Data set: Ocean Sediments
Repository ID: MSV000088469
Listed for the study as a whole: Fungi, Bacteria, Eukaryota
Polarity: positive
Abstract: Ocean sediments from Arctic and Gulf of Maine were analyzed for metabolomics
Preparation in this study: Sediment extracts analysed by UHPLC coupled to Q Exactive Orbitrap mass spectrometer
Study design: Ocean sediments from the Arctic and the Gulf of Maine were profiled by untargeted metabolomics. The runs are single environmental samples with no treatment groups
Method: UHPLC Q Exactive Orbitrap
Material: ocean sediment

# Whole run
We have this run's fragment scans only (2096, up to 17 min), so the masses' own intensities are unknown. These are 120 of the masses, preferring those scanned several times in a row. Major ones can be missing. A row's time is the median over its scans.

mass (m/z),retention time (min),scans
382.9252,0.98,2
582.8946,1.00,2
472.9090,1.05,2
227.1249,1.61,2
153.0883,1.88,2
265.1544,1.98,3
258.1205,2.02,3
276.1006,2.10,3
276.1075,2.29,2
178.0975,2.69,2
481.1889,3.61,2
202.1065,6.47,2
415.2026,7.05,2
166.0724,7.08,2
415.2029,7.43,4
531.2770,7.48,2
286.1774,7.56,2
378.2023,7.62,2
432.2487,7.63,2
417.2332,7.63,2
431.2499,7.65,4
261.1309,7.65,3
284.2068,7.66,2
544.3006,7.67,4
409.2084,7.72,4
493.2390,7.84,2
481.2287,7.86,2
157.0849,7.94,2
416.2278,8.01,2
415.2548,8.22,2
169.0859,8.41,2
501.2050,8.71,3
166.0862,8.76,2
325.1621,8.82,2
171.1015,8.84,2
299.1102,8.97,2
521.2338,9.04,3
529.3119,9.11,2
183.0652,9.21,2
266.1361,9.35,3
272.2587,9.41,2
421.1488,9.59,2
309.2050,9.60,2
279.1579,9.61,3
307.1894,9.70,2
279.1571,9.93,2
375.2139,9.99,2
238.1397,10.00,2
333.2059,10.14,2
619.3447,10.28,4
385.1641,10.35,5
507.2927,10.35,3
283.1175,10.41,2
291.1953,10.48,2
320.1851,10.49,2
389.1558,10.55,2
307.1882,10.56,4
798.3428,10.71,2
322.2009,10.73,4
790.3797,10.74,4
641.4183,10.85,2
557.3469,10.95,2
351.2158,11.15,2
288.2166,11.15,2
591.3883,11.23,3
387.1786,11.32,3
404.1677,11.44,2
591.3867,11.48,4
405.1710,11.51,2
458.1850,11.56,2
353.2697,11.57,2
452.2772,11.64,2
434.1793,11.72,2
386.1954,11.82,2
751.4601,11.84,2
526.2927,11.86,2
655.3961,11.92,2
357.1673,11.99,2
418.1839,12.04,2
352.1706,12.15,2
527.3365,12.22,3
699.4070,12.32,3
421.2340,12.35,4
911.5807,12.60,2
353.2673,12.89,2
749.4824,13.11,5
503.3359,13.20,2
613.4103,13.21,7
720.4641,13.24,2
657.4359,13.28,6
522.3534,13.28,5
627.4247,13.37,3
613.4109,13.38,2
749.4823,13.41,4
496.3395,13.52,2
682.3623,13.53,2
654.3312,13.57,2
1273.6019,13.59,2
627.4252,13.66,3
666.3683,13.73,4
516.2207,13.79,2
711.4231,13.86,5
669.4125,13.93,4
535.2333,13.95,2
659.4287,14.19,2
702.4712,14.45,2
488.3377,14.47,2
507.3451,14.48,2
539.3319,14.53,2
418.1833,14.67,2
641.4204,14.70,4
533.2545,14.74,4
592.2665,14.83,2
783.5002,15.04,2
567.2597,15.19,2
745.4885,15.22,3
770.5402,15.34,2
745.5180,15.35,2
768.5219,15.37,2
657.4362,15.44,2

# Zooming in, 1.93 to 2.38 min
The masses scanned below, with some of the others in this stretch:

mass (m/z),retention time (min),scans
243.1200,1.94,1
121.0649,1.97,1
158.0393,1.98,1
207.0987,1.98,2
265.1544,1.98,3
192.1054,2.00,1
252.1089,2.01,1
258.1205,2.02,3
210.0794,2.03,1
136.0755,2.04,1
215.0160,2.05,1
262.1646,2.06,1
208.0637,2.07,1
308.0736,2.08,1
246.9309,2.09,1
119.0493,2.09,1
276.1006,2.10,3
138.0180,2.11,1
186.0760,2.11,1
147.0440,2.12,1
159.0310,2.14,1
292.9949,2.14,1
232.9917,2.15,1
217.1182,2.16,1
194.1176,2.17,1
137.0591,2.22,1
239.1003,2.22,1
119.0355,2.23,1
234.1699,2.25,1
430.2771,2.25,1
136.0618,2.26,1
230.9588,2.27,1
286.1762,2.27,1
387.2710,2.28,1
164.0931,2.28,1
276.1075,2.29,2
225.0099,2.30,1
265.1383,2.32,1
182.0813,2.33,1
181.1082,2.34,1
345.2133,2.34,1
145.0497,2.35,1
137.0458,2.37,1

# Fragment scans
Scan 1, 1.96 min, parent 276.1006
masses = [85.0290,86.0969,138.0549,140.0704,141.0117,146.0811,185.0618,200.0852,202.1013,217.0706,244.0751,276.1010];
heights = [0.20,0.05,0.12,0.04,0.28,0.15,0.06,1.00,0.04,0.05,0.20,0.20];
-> Precursor loses CH4O to 244.0751. By mass alone: 146.0811 C6H12NO3+, 138.0549 C7H8NO2+, 85.0290 C4H5O2+. Candidate ion formulas, none certain: C10H18N3O4S+, score 0.09. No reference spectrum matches.

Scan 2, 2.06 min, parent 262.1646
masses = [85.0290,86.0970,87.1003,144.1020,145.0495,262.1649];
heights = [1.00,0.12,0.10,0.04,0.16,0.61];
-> Lipid: CAR 5:0;O (C12H23NO5, [M+H]+).
Peaks:
85.0290 = C4H5O2+
86.0970 = C5H12N+
144.1020 = C7H14NO2+
145.0495 = C6H9O4+
262.1649 = precursor

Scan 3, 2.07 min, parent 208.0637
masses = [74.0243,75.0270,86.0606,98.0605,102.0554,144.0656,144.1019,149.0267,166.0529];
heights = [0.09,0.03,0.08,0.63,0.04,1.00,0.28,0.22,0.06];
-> Tentatively N-Acetylmethionine sulfoxide, CC(=O)NC(CCS(C)=O)C(=O)O (C7H13NO4S, [M+H]+). Likely class: Carboxylic acids and derivatives.
Peaks:
74.0243 = C2H4NO2+
86.0606 = C4H8NO+
98.0605 = C5H8NO+
102.0554 = C4H8NO2+
144.0656 = C6H10NO3+ (loss of CH4OS)
144.1019 = C7H14NO2+ (loss of O2S)
149.0267 = C5H9O3S+ (loss of C2H5NO)
166.0529 = C5H12NO3S+ (loss of C2H2O)
Chance of each structure for C7H13NO4S [M+H]+:
N-Acetylmethionine sulfoxide, CC(=O)NC(CCS(C)=O)C(=O)O 0.54
something else 0.46

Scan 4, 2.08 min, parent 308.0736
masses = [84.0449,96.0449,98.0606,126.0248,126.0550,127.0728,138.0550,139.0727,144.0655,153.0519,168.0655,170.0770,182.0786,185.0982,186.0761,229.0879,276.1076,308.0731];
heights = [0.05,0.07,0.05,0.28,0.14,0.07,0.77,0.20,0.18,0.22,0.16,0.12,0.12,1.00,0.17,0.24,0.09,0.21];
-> By mass alone: 168.0655 C8H10NO3+, 144.0655 C6H10NO3+, 138.0550 C7H8NO2+, 126.0550 C6H8NO2+, 96.0449 C5H6NO+. Candidate ion formulas, none certain: C10H18N3O4S2+, score 0.10. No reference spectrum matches.

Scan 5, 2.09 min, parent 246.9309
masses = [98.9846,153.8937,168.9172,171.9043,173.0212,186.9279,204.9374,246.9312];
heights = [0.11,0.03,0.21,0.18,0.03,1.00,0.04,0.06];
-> Reads as inorganic or metal-containing ion.

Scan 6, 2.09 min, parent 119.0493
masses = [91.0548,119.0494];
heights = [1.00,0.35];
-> Composition C8H7O+; not identified further. May be an in-source fragment.
Peaks:
91.0548 = C7H7+ (loss of CO)
119.0494 = precursor

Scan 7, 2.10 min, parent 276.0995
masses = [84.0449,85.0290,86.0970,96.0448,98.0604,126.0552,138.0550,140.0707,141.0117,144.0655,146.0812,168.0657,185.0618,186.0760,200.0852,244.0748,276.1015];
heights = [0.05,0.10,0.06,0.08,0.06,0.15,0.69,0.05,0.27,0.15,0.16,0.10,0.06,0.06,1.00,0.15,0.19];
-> Precursor loses CH4O to 244.0748. By mass alone: 168.0657 C8H10NO3+, 146.0812 C6H12NO3+, 144.0655 C6H10NO3+, 140.0707 C7H10NO2+, 138.0550 C7H8NO2+, 126.0552 C6H8NO2+, 98.0604 C5H8NO+, 96.0448 C5H6NO+, 86.0970 C5H12N+, 85.0290 C4H5O2+, 84.0449 C4H6NO+. No confident formula. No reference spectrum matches.

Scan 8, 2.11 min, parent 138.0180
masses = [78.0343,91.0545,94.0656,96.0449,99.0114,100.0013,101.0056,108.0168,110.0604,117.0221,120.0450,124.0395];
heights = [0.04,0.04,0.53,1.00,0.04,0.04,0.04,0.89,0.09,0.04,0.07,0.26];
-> No confident formula. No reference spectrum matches.

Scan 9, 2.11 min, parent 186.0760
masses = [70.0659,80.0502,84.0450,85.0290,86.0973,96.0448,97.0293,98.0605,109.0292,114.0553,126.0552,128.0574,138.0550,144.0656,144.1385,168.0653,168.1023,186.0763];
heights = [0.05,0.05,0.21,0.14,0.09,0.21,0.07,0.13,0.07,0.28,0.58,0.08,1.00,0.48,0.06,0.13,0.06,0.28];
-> Composition C8H12NO4+; not identified further.
Peaks:
70.0659 = C4H8N+
80.0502 = C5H6N+
84.0450 = C4H6NO+
85.0290 = C4H5O2+
86.0973 = C5H12N+ (loss of C3O4)
96.0448 = C5H6NO+ (loss of C3H6O3)
97.0293 = C5H5O2+ (loss of C3H7NO2)
98.0605 = C5H8NO+ (loss of C3H4O3)
109.0292 = C6H5O2+ (loss of C2H7NO2)
114.0553 = C5H8NO2+ (loss of C3H4O2)
126.0552 = C6H8NO2+ (loss of C2H4O2)
138.0550 = C7H8NO2+ (loss of CH4O2)
144.0656 = C6H10NO3+ (loss of C2H2O)
168.0653 = C8H10NO3+ (loss of H2O)
186.0763 = precursor

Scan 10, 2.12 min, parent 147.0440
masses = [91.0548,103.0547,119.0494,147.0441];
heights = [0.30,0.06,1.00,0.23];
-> Composition C9H7O2+; not identified further.
Peaks:
91.0548 = C7H7+ (loss of C2O2)
103.0547 = C8H7+ (loss of CO2)
119.0494 = C8H7O+ (loss of CO)
147.0441 = precursor

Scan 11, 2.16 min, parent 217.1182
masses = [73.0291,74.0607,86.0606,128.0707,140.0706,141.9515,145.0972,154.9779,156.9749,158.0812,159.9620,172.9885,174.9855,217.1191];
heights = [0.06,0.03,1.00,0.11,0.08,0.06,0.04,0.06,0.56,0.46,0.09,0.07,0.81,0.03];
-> Composition C9H17N2O4+; not identified further.
Peaks:
73.0291 = C3H5O2+
86.0606 = C4H8NO+
128.0707 = C6H10NO2+ (loss of C3H7NO2)
140.0706 = C7H10NO2+ (loss of C2H7NO2)
145.0972 = C6H13N2O2+ (loss of C3H4O2)
158.0812 = C7H12NO3+ (loss of C2H5NO)
217.1191 = precursor

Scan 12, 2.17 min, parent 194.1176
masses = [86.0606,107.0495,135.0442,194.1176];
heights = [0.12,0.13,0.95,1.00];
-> Composition C11H16NO2+; not identified further.
Peaks:
86.0606 = C4H8NO+
107.0495 = C7H7O+ (loss of C4H9NO)
135.0442 = C8H7O2+ (loss of C3H9N)
194.1176 = precursor

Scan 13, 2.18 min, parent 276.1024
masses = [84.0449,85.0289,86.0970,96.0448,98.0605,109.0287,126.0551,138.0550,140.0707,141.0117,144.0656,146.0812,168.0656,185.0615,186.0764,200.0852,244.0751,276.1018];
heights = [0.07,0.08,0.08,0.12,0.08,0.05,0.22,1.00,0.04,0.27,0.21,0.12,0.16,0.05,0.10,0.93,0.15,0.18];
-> By mass alone: 168.0656 C8H10NO3+, 146.0812 C6H12NO3+, 144.0656 C6H10NO3+, 138.0550 C7H8NO2+, 126.0551 C6H8NO2+, 98.0605 C5H8NO+, 96.0448 C5H6NO+, 86.0970 C5H12N+, 85.0289 C4H5O2+, 84.0449 C4H6NO+. No confident formula. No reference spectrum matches.

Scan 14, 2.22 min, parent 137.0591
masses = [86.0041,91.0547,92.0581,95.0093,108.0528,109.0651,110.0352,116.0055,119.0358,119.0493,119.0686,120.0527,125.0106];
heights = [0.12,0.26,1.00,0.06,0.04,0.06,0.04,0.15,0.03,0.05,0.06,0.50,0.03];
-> Precursor loses CH2O2 to 91.0547. By mass alone: 109.0651 C7H9O+, 91.0547 C7H7+. No confident formula. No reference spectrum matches.

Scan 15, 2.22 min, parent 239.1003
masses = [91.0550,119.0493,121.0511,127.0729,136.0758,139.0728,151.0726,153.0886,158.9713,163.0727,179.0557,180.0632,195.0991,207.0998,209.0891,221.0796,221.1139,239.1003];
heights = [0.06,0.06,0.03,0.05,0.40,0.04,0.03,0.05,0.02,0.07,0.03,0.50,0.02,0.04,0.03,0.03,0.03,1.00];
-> Ion formula probably C9H16N2NaO4+.
Peaks:
91.0550 = C7H7+
119.0493 = C8H7O+
127.0729 = C5H12NaO2+
136.0758 = C8H10NO+
139.0728 = C6H12NaO2+
153.0886 = C7H14NaO2+ (loss of C2H2N2O2)
163.0727 = C8H12NaO2+ (loss of CH4N2O2)
180.0632 = C7H11NNaO3+ (loss of C2H5NO)
239.1003 = precursor

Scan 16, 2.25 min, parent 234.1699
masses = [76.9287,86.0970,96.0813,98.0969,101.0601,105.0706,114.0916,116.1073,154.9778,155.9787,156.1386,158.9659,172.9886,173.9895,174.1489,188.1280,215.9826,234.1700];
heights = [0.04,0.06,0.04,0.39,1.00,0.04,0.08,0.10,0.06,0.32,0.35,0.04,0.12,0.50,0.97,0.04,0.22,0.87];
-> C11H24NO4+; most likely C11H23NO4 as [M+H]+. No structure assigned.
Peaks:
86.0970 = C5H12N+
98.0969 = C6H12N+
101.0601 = C5H9O2+
114.0916 = C6H12NO+
116.1073 = C6H14NO+
156.1386 = C9H18NO+ (loss of C2H6O3)
174.1489 = C9H20NO2+ (loss of C2H4O2)
234.1700 = precursor
Chance of each structure for C11H23NO4 [M+H]+:
CC(=O)OC(C)CN(CC(C)O)CC(C)O (in silico) 0.16
something else 0.84

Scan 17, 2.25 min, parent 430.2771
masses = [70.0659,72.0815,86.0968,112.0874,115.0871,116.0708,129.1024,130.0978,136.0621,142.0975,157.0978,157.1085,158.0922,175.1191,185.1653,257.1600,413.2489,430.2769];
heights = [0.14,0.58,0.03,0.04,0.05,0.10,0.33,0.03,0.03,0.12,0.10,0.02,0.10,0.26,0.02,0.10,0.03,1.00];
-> Ion formula probably C18H36N7O5+.
Peaks:
70.0659 = C4H8N+
72.0815 = C4H10N+
86.0968 = C5H12N+
112.0874 = C5H10N3+
115.0871 = C5H11N2O+
116.0708 = C5H10NO2+
129.1024 = C6H13N2O+
130.0978 = C5H12N3O+
136.0621 = C5H6N5+
142.0975 = C6H12N3O+
157.0978 = C7H13N2O2+
158.0922 = C6H12N3O2+
175.1191 = C6H15N4O2+
257.1600 = C9H19N7O2+•
430.2769 = precursor

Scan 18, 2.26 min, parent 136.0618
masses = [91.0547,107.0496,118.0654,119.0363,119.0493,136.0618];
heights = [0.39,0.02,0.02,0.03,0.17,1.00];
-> Composition C5H6N5+; not identified further.

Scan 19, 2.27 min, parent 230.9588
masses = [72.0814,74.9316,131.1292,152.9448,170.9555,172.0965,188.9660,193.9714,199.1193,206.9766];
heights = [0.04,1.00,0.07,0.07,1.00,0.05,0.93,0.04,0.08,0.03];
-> Reads as inorganic or metal-containing ion.

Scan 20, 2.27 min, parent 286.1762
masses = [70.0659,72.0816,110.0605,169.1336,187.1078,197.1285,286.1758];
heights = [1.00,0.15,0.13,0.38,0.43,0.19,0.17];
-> C13H24N3O4+; most likely C13H23N3O4 as [M+H]+. No structure assigned.
Peaks:
70.0659 = C4H8N+
72.0816 = C4H10N+
110.0605 = C6H8NO+
169.1336 = C9H17N2O+
187.1078 = C8H15N2O3+ (loss of C5H9NO)
197.1285 = C10H17N2O2+ (loss of C3H7NO2)
286.1758 = precursor
Chance of each structure for C13H23N3O4 [M+H]+:
Val-Pro-Ala, CC(NC(=O)C1CCCN1C(=O)C(N)C(C)C)C(=O)O 0.46
something else 0.54

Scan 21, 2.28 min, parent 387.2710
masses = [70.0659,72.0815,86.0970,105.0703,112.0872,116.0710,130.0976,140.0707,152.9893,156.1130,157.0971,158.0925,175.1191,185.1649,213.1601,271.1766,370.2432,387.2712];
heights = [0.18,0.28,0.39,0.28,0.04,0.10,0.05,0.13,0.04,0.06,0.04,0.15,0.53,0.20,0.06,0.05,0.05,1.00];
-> Tentatively VIR, CCC(C)C(NC(=O)C(N)C(C)C)C(=O)NC(CCCN=C(N)N)C(=O)O or a related isomer (C17H34N6O4, [M+H]+).
Peaks:
70.0659 = C4H8N+
72.0815 = C4H10N+
86.0970 = C5H12N+
105.0703 = C8H9+
112.0872 = C5H10N3+
116.0710 = C5H10NO2+
130.0976 = C5H12N3O+
140.0707 = C7H10NO2+
156.1130 = C7H14N3O+
157.0971 = C7H13N2O2+
158.0925 = C6H12N3O2+
175.1191 = C6H15N4O2+
185.1649 = C10H21N2O+
213.1601 = C11H21N2O2+
271.1766 = C12H23N4O3+
387.2712 = precursor
Chance of each structure for C17H34N6O4 [M+H]+:
VIR, CCC(C)C(NC(=O)C(N)C(C)C)C(=O)NC(CCCN=C(N)N)C(=O)O 0.18
valylleucylarginine, CC(C)CC(NC(=O)C(N)C(C)C)C(=O)NC(CCCN=C(N)N)C(=O)O 0.10
something else 0.72

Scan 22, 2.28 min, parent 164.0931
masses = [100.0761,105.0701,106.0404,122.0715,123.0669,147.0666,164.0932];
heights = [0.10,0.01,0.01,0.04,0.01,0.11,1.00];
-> C7H10N5+; most likely C7H9N5 as [M+H]+. No structure assigned.
Peaks:
106.0404 = C5H4N3+ (loss of C2H6N2)
122.0715 = C6H8N3+ (loss of CH2N2)
123.0669 = C5H7N4+ (loss of C2H3N)
147.0666 = C7H7N4+ (loss of NH3)
164.0932 = precursor
Chance of each structure for C7H9N5 [M+H]+:
2,9-dimethylpurin-6-amine, Cc1nc(N)c2ncn(C)c2n1 0.08
1,6-dimethylpyrazolo[3,4-d]pyrimidin-4-amine, Cc1nc(N)c2cnn(C)c2n1 0.05
something else 0.87

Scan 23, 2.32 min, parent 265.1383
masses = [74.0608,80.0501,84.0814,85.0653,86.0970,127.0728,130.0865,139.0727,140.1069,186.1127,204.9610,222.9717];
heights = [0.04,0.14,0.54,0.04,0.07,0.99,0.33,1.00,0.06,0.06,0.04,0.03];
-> Tentatively Nc1nc(N)nc(NCNc2nc(N)nc(N)n2)n1 or a related isomer (C7H12N12, [M+H]+).
Chance of each structure for C7H12N12 [M+H]+:
Nc1nc(N)nc(NCNc2nc(N)nc(N)n2)n1 0.39
something else 0.61

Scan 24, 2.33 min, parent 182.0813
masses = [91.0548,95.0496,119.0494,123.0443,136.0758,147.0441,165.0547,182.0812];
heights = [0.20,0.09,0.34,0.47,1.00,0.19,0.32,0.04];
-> Composition C9H12NO3+; not identified further. Likely class: Carboxylic acids and derivatives.
Peaks:
91.0548 = C7H7+ (loss of C2H5NO3)
95.0496 = C6H7O+ (loss of C3H5NO2)
119.0494 = C8H7O+ (loss of CH5NO2)
123.0443 = C7H7O2+ (loss of C2H5NO)
136.0758 = C8H10NO+ (loss of CH2O2)
147.0441 = C9H7O2+ (loss of H2O + NH3)
165.0547 = C9H9O3+ (loss of NH3)
182.0812 = precursor

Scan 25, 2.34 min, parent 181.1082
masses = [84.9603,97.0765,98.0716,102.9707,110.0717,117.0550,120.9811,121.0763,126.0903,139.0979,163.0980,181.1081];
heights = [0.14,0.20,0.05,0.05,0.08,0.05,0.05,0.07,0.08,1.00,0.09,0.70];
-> Composition C8H13N4O+; not identified further.
Peaks:
97.0765 = C5H9N2+ (loss of C3H4N2O)
98.0716 = C4H8N3+ (loss of C4H5NO)
110.0717 = C5H8N3+ (loss of C3H5NO)
121.0763 = C7H9N2+ (loss of CH4N2O)
139.0979 = C6H11N4+ (loss of C2H2O)
163.0980 = C8H11N4+ (loss of H2O)
181.1081 = precursor

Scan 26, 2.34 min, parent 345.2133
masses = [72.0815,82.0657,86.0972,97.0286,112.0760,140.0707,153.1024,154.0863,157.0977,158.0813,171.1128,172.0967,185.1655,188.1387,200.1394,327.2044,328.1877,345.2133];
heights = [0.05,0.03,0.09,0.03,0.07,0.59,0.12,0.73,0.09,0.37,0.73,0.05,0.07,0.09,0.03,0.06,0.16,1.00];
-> C15H29N4O5+; most likely C15H28N4O5 as [M+H]+. No structure assigned.
Peaks:
72.0815 = C4H10N+
82.0657 = C5H8N+
86.0972 = C5H12N+
97.0286 = C5H5O2+
112.0760 = C6H10NO+
140.0707 = C7H10NO2+
153.1024 = C8H13N2O+
154.0863 = C8H12NO2+
157.0977 = C7H13N2O2+
158.0813 = C7H12NO3+
171.1128 = C8H15N2O2+
172.0967 = C8H14NO3+
185.1655 = C10H21N2O+
200.1394 = C9H18N3O2+
327.2044 = C15H27N4O4+ (loss of H2O)
328.1877 = C15H26N3O5+ (loss of NH3)
345.2133 = precursor

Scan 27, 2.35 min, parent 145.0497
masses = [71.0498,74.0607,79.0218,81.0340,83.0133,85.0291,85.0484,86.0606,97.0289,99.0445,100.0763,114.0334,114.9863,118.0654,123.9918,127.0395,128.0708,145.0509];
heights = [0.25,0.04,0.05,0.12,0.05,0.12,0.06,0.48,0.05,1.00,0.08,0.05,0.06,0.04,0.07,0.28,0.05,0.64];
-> Composition C6H9O4+; not identified further.
Peaks:
71.0498 = C4H7O+ (loss of C2H2O3)
81.0340 = C5H5O+ (loss of CH2O2 + H2O)
83.0133 = C4H3O2+ (loss of C2H6O2)
85.0291 = C4H5O2+ (loss of C2H4O2)
97.0289 = C5H5O2+ (loss of CH4O2)
99.0445 = C5H7O2+ (loss of CH2O2)
127.0395 = C6H7O3+ (loss of H2O)
145.0509 = precursor

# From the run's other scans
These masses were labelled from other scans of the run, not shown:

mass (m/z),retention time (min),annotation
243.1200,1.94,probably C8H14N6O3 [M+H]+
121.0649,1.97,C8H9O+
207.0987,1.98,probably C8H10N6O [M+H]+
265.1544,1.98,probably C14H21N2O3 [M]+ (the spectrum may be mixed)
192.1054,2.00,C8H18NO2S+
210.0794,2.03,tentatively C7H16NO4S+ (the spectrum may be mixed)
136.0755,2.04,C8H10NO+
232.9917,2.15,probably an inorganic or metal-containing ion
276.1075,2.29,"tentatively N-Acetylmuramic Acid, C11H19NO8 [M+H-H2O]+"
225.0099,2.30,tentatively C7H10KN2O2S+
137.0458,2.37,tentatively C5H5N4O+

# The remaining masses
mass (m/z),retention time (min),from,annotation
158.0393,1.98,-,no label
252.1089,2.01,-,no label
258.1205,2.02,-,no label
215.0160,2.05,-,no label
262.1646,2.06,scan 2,"CAR 5:0;O, C12H23NO5 [M+H]+"
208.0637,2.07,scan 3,"tentatively N-Acetylmethionine sulfoxide, C7H13NO4S [M+H]+"
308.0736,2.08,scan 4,no label
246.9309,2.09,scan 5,probably an inorganic or metal-containing ion
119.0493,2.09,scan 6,probably C8H7O+
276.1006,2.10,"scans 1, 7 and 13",no label
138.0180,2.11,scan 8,no label
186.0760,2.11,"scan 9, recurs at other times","C8H12NO4+ (perhaps background, or a peak's tail)"
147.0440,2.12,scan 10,C9H7O2+
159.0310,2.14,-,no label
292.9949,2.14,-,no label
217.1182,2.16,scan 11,C9H17N2O4+
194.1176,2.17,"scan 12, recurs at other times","C11H16NO2+ (perhaps background, or a peak's tail)"
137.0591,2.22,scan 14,no label
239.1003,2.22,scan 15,tentatively C9H16N2NaO4+
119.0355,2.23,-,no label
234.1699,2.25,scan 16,probably C11H23NO4 [M+H]+
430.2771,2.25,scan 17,tentatively C18H36N7O5+
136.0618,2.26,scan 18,probably C5H6N5+
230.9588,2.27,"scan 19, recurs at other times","probably an inorganic or metal-containing ion (perhaps background, or a peak's tail)"
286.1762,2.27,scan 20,probably C13H23N3O4 [M+H]+
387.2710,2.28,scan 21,"tentatively VIR or an isomer, C17H34N6O4 [M+H]+"
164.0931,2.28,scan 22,probably C7H9N5 [M+H]+
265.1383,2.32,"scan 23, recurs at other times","tentatively Nc1nc(N)nc(NCNc2nc(N)nc(N)n2)n1 or an isomer, C7H12N12 [M+H]+, usually a lab contaminant (perhaps background, or a peak's tail)"
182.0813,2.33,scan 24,C9H12NO3+
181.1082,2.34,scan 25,C8H13N4O+
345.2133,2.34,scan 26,probably C15H28N4O5 [M+H]+
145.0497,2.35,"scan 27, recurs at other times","C6H9O4+ (perhaps background, or a peak's tail)"